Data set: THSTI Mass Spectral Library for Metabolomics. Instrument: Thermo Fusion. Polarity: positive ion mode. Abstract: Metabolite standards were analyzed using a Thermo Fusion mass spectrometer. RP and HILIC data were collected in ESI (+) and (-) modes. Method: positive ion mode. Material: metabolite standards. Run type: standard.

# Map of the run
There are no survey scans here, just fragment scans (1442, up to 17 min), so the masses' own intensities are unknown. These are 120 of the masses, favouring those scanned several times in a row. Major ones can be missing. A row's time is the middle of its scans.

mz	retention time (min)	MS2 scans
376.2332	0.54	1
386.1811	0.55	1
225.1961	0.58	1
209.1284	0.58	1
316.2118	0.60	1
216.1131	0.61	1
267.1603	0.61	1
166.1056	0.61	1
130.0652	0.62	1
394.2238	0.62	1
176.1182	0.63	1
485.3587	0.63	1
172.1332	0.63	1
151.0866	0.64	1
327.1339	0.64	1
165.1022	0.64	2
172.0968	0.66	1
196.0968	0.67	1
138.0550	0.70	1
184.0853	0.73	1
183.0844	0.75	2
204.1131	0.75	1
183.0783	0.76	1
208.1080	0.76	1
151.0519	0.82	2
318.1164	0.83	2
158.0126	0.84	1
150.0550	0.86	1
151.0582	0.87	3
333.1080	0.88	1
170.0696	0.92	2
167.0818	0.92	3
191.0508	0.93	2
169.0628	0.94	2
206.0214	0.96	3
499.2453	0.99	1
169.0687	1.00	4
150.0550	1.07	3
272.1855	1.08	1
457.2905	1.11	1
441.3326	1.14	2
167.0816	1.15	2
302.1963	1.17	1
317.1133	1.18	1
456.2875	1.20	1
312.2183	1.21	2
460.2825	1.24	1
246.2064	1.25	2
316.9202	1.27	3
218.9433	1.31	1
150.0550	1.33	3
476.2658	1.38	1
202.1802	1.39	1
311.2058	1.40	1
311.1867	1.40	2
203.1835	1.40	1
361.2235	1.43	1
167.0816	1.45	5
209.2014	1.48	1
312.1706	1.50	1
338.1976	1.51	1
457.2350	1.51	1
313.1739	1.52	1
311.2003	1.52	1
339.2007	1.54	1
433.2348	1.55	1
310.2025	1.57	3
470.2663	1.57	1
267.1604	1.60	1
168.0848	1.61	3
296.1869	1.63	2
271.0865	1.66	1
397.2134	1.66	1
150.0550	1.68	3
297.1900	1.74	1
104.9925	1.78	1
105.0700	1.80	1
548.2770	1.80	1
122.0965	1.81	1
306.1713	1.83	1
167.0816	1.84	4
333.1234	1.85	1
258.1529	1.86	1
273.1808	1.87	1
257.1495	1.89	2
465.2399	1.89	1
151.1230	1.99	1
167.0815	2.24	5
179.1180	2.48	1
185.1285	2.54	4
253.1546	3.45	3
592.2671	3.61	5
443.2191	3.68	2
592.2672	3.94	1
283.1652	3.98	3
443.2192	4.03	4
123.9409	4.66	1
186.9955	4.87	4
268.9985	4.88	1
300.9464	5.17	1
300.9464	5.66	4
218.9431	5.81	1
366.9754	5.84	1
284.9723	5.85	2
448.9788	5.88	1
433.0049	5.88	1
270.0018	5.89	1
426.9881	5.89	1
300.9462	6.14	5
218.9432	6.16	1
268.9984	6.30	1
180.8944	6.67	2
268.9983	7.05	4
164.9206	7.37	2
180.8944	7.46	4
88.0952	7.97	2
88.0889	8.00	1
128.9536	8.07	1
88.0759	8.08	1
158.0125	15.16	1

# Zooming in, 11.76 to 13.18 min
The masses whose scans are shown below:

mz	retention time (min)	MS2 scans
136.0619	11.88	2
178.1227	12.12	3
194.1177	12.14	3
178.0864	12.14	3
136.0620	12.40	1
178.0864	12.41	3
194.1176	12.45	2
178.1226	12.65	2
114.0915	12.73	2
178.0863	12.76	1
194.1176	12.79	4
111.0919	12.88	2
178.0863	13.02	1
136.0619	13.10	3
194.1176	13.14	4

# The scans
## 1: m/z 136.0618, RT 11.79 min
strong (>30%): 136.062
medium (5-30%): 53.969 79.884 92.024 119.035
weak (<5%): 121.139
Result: Ion formula C5H6N5+; adduct and structure open. Confidence 1.00. Likely class: Imidazopyrimidines.
Fragment ions:
- 92.024 C4H2N3+ loss of CH4N2
- 119.035 C5H3N4+ loss of NH3
- 136.062 C5H6N5+ (precursor)

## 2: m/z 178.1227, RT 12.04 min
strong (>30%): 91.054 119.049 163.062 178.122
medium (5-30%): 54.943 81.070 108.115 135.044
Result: Ion formula C11H16NO+; adduct and structure open. Confidence 0.99.
Fragment ions:
- 81.070 C6H9+ loss of C5H7NO
- 91.054 C7H7+ loss of C4H9NO
- 119.049 C8H7O+ loss of C3H9N
- 178.122 C11H16NO+ (precursor)

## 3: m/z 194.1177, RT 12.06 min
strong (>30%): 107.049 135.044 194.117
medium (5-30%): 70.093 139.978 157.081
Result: Ion formula C11H16NO2+; adduct and structure open. Confidence 0.99.
Fragment ions:
- 107.049 C7H7O+ loss of C4H9NO
- 135.044 C8H7O2+ loss of C3H9N
- 194.117 C11H16NO2+ (precursor)

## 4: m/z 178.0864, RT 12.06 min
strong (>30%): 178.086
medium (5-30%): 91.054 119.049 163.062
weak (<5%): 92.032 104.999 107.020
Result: Ion formula C10H12NO2+; adduct and structure open. Confidence 0.99.
Fragment ions:
- 91.054 C7H7+ loss of C3H5NO2
- 119.049 C8H7O+ loss of C2H5NO
- 163.062 C9H9NO2+•
- 178.086 C10H12NO2+ (precursor)

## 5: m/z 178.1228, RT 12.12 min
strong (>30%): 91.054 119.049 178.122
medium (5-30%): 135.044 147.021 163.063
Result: Ion formula C11H16NO+; adduct and structure open. Confidence 1.00.
Fragment ions:
- 91.054 C7H7+ loss of C4H9NO
- 119.049 C8H7O+ loss of C3H9N
- 178.122 C11H16NO+ (precursor)

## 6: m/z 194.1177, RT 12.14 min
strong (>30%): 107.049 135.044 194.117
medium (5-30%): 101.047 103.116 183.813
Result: Ion formula C11H16NO2+; adduct and structure open. Confidence 0.99.
Fragment ions:
- 107.049 C7H7O+ loss of C4H9NO
- 135.044 C8H7O2+ loss of C3H9N
- 194.117 C11H16NO2+ (precursor)

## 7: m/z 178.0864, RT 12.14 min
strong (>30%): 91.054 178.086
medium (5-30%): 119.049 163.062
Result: Ion formula C10H12NO2+; adduct and structure open. Confidence 1.00.
Fragment ions:
- 91.054 C7H7+ loss of C3H5NO2
- 119.049 C8H7O+ loss of C2H5NO
- 163.062 C9H9NO2+•
- 178.086 C10H12NO2+ (precursor)
Possible structures for C10H13NO3 [M+H-H2O]+ (probability):
- N-Acetyldopamine, CC(=O)NCCc1ccc(O)c(O)c1 0.26
- something else 0.74

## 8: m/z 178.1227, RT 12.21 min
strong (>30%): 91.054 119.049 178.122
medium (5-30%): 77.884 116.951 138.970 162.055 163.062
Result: Ion formula C11H16NO+; adduct and structure open. Confidence 0.99.
Fragment ions:
- 91.054 C7H7+ loss of C4H9NO
- 119.049 C8H7O+ loss of C3H9N
- 178.122 C11H16NO+ (precursor)

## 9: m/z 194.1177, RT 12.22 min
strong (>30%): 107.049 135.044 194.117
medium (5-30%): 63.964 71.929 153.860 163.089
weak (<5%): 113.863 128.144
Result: Ion formula C11H16NO2+; adduct and structure open. Confidence 0.99.
Fragment ions:
- 107.049 C7H7O+ loss of C4H9NO
- 135.044 C8H7O2+ loss of C3H9N
- 194.117 C11H16NO2+ (precursor)

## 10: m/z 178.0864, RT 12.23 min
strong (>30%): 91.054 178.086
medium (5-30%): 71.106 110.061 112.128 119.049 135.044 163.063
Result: Ion formula C10H12NO2+; adduct and structure open. Confidence 0.99.
Fragment ions:
- 91.054 C7H7+ loss of C3H5NO2
- 119.049 C8H7O+ loss of C2H5NO
- 135.044 C8H7O2+ loss of C2H5N
- 163.063 C9H9NO2+•
- 178.086 C10H12NO2+ (precursor)

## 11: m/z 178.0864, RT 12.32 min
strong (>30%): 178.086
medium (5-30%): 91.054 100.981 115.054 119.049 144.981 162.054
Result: Ion formula C10H12NO2+; adduct and structure open. Confidence 0.99.
Fragment ions:
- 91.054 C7H7+ loss of C3H5NO2
- 115.054 C9H7+ loss of CH5NO2
- 119.049 C8H7O+ loss of C2H5NO
- 162.054 C9H8NO2+ loss of CH4
- 178.086 C10H12NO2+ (precursor)

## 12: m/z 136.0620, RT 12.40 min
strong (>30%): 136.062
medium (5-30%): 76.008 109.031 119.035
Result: Ion formula C5H6N5+; adduct and structure open. Confidence 1.00.
Fragment ions:
- 119.035 C5H3N4+ loss of NH3
- 136.062 C5H6N5+ (precursor)

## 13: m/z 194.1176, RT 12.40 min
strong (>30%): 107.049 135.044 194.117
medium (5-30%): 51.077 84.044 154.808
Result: Ion formula C11H16NO2+; adduct and structure open. Confidence 1.00.
Fragment ions:
- 84.044 C4H6NO+
- 107.049 C7H7O+ loss of C4H9NO
- 135.044 C8H7O2+ loss of C3H9N
- 194.117 C11H16NO2+ (precursor)

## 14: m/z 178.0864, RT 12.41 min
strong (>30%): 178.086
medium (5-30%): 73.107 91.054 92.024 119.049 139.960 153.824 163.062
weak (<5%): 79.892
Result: Ion formula C10H12NO2+; adduct and structure open. Confidence 0.99.
Fragment ions:
- 91.054 C7H7+ loss of C3H5NO2
- 119.049 C8H7O+ loss of C2H5NO
- 163.062 C9H9NO2+•
- 178.086 C10H12NO2+ (precursor)

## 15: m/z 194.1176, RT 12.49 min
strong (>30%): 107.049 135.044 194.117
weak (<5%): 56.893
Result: Ion formula C11H16NO2+; adduct and structure open. Confidence 0.99.
Fragment ions:
- 107.049 C7H7O+ loss of C4H9NO
- 135.044 C8H7O2+ loss of C3H9N
- 194.117 C11H16NO2+ (precursor)

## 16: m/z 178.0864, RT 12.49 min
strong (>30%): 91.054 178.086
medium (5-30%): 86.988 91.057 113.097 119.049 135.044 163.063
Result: Ion formula C10H12NO2+; adduct and structure open. Confidence 0.99.
Fragment ions:
- 91.054 C7H7+ loss of C3H5NO2
- 119.049 C8H7O+ loss of C2H5NO
- 135.044 C8H7O2+ loss of C2H5N
- 163.063 C9H9NO2+•
- 178.086 C10H12NO2+ (precursor)

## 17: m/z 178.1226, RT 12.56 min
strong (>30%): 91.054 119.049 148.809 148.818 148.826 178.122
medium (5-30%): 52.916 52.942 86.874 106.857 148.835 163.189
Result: Ion formula C11H16NO+; adduct and structure open.

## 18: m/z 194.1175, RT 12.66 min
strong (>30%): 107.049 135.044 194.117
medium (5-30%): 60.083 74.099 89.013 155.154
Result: Ion formula C11H16NO2+; adduct and structure open. Confidence 1.00.
Fragment ions:
- 107.049 C7H7O+ loss of C4H9NO
- 135.044 C8H7O2+ loss of C3H9N
- 194.117 C11H16NO2+ (precursor)
Possible structures (probability):
- (4-carboxyphenyl)methyl-trimethylazanium, C[N+](C)(C)Cc1ccc(C(=O)O)cc1 as [M]+ 0.14
- 2-phenyl-2-(trimethylazaniumyl)acetate, C[N+](C)(C)C(C(=O)[O-])c1ccccc1 as [M+H]+ 0.03
- C[N+](C)(C)CC(=O)c1ccc(O)cc1 as [M]+ (in silico) 0.03
- something else 0.80

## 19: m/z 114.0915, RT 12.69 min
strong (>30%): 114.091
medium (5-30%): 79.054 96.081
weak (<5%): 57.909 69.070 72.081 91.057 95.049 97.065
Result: Ion formula C6H12NO+; adduct and structure open. Confidence 1.00.
Fragment ions:
- 69.070 C5H9+ loss of CH3NO
- 72.081 C4H10N+ loss of C2H2O
- 79.054 C6H7+ loss of H2O + NH3
- 96.081 C6H10N+ loss of H2O
- 97.065 C6H9O+ loss of NH3
- 114.091 C6H12NO+ (precursor)

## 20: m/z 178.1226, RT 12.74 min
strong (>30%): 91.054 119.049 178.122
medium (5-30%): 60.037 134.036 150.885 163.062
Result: Ion formula C11H16NO+; adduct and structure open. Confidence 0.99.
Fragment ions:
- 91.054 C7H7+ loss of C4H9NO
- 119.049 C8H7O+ loss of C3H9N
- 178.122 C11H16NO+ (precursor)

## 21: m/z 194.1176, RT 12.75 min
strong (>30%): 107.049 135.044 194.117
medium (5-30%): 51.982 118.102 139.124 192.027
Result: Ion formula C11H16NO2+; adduct and structure open. Confidence 0.99.
Fragment ions:
- 107.049 C7H7O+ loss of C4H9NO
- 135.044 C8H7O2+ loss of C3H9N
- 194.117 C11H16NO2+ (precursor)

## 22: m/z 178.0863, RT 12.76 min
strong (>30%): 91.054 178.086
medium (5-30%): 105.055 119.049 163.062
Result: C10H12NO2+; most likely C10H11NO2 as [M+H]+. No structure assigned. Confidence 0.92.
Fragment ions:
- 91.054 C7H7+ loss of C3H5NO2
- 119.049 C8H7O+ loss of C2H5NO
- 163.062 C9H9NO2+•
- 178.086 C10H12NO2+ (precursor)

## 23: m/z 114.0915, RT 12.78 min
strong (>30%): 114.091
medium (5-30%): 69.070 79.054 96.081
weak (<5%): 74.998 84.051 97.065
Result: Ion formula C6H12NO+; adduct and structure open. Confidence 1.00.
Fragment ions:
- 69.070 C5H9+ loss of CH3NO
- 79.054 C6H7+ loss of H2O + NH3
- 96.081 C6H10N+ loss of H2O
- 97.065 C6H9O+ loss of NH3
- 114.091 C6H12NO+ (precursor)

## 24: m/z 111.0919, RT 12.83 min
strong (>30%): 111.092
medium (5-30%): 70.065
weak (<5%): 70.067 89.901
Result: Ion formula C6H11N2+; adduct and structure open. Confidence 0.98.
Fragment ions:
- 70.065 C4H8N+ loss of C2H3N
- 111.092 C6H11N2+ (precursor)

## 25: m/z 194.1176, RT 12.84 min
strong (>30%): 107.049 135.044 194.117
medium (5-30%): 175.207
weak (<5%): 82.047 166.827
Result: Ion formula C11H16NO2+; adduct and structure open. Confidence 0.99.
Fragment ions:
- 107.049 C7H7O+ loss of C4H9NO
- 135.044 C8H7O2+ loss of C3H9N
- 194.117 C11H16NO2+ (precursor)

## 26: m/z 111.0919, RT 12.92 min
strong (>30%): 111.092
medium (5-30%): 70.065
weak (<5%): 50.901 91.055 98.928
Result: Ion formula C6H11N2+; adduct and structure open. Confidence 0.96.
Fragment ions:
- 70.065 C4H8N+ loss of C2H3N
- 111.092 C6H11N2+ (precursor)

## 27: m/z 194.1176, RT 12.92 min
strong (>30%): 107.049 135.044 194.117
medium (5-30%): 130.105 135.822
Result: Ion formula C11H16NO2+; adduct and structure open. Confidence 0.99.
Fragment ions:
- 107.049 C7H7O+ loss of C4H9NO
- 135.044 C8H7O2+ loss of C3H9N
- 194.117 C11H16NO2+ (precursor)

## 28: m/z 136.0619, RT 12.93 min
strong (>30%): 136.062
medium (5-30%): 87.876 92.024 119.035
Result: Ion formula C5H6N5+; adduct and structure open. Confidence 1.00.
Fragment ions:
- 92.024 C4H2N3+ loss of CH4N2
- 119.035 C5H3N4+ loss of NH3
- 136.062 C5H6N5+ (precursor)

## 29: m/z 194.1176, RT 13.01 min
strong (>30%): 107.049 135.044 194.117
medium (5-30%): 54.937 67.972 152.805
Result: Ion formula C11H16NO2+; adduct and structure open. Confidence 1.00.
Fragment ions:
- 107.049 C7H7O+ loss of C4H9NO
- 135.044 C8H7O2+ loss of C3H9N
- 194.117 C11H16NO2+ (precursor)

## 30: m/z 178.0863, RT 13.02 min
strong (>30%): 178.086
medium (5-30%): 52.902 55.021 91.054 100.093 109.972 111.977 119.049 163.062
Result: C10H12NO2+; most likely C10H11NO2 as [M+H]+. No structure assigned. Confidence 0.96.
Fragment ions:
- 91.054 C7H7+ loss of C3H5NO2
- 119.049 C8H7O+ loss of C2H5NO
- 163.062 C9H9NO2+•
- 178.086 C10H12NO2+ (precursor)
Possible structures (probability):
- N-Acetyldopamine, CC(=O)NCCc1ccc(O)c(O)c1 as [M+H-H2O]+ 0.19
- Cc1ccccc1C(=O)CC(N)=O as [M+H]+ 0.04
- something else 0.77

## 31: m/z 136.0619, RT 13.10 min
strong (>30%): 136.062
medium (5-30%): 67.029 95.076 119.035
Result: Ion formula C5H6N5+; adduct and structure open. Confidence 1.00.
Fragment ions:
- 67.029 C3H3N2+ loss of C2H3N3
- 119.035 C5H3N4+ loss of NH3
- 136.062 C5H6N5+ (precursor)

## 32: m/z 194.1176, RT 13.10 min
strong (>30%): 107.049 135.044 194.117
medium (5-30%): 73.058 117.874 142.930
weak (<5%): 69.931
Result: Ion formula C11H16NO2+; adduct and structure open. Confidence 0.99.
Fragment ions:
- 107.049 C7H7O+ loss of C4H9NO
- 135.044 C8H7O2+ loss of C3H9N
- 194.117 C11H16NO2+ (precursor)

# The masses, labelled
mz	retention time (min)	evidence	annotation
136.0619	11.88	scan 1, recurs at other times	C5H6N5+ (perhaps background, or a peak's tail)
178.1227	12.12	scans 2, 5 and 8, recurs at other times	C11H16NO+ (perhaps background, or a peak's tail)
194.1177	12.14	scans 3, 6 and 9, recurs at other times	C11H16NO2+ (perhaps background, or a peak's tail)
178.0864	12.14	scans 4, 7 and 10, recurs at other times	C10H12NO2+ (perhaps background, or a peak's tail)
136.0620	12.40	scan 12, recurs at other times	C5H6N5+ (perhaps background, or a peak's tail)
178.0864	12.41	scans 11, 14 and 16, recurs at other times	C10H12NO2+ (perhaps background, or a peak's tail)
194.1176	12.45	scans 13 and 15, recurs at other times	C11H16NO2+ (perhaps background, or a peak's tail)
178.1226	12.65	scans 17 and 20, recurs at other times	probably C11H16NO+ (perhaps background, or a peak's tail)
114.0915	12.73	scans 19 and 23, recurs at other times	C6H12NO+ (perhaps background, or a peak's tail)
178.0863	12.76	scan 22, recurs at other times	probably C10H11NO2 [M+H]+ (perhaps background, or a peak's tail)
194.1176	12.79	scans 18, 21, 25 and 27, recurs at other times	C11H16NO2+ (perhaps background, or a peak's tail)
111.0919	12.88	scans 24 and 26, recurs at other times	C6H11N2+ (perhaps background, or a peak's tail)
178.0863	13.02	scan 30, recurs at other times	probably C10H11NO2 [M+H]+ (perhaps background, or a peak's tail)
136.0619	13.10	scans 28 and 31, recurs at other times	C5H6N5+ (perhaps background, or a peak's tail)
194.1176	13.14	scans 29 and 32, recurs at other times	C11H16NO2+ (perhaps background, or a peak's tail)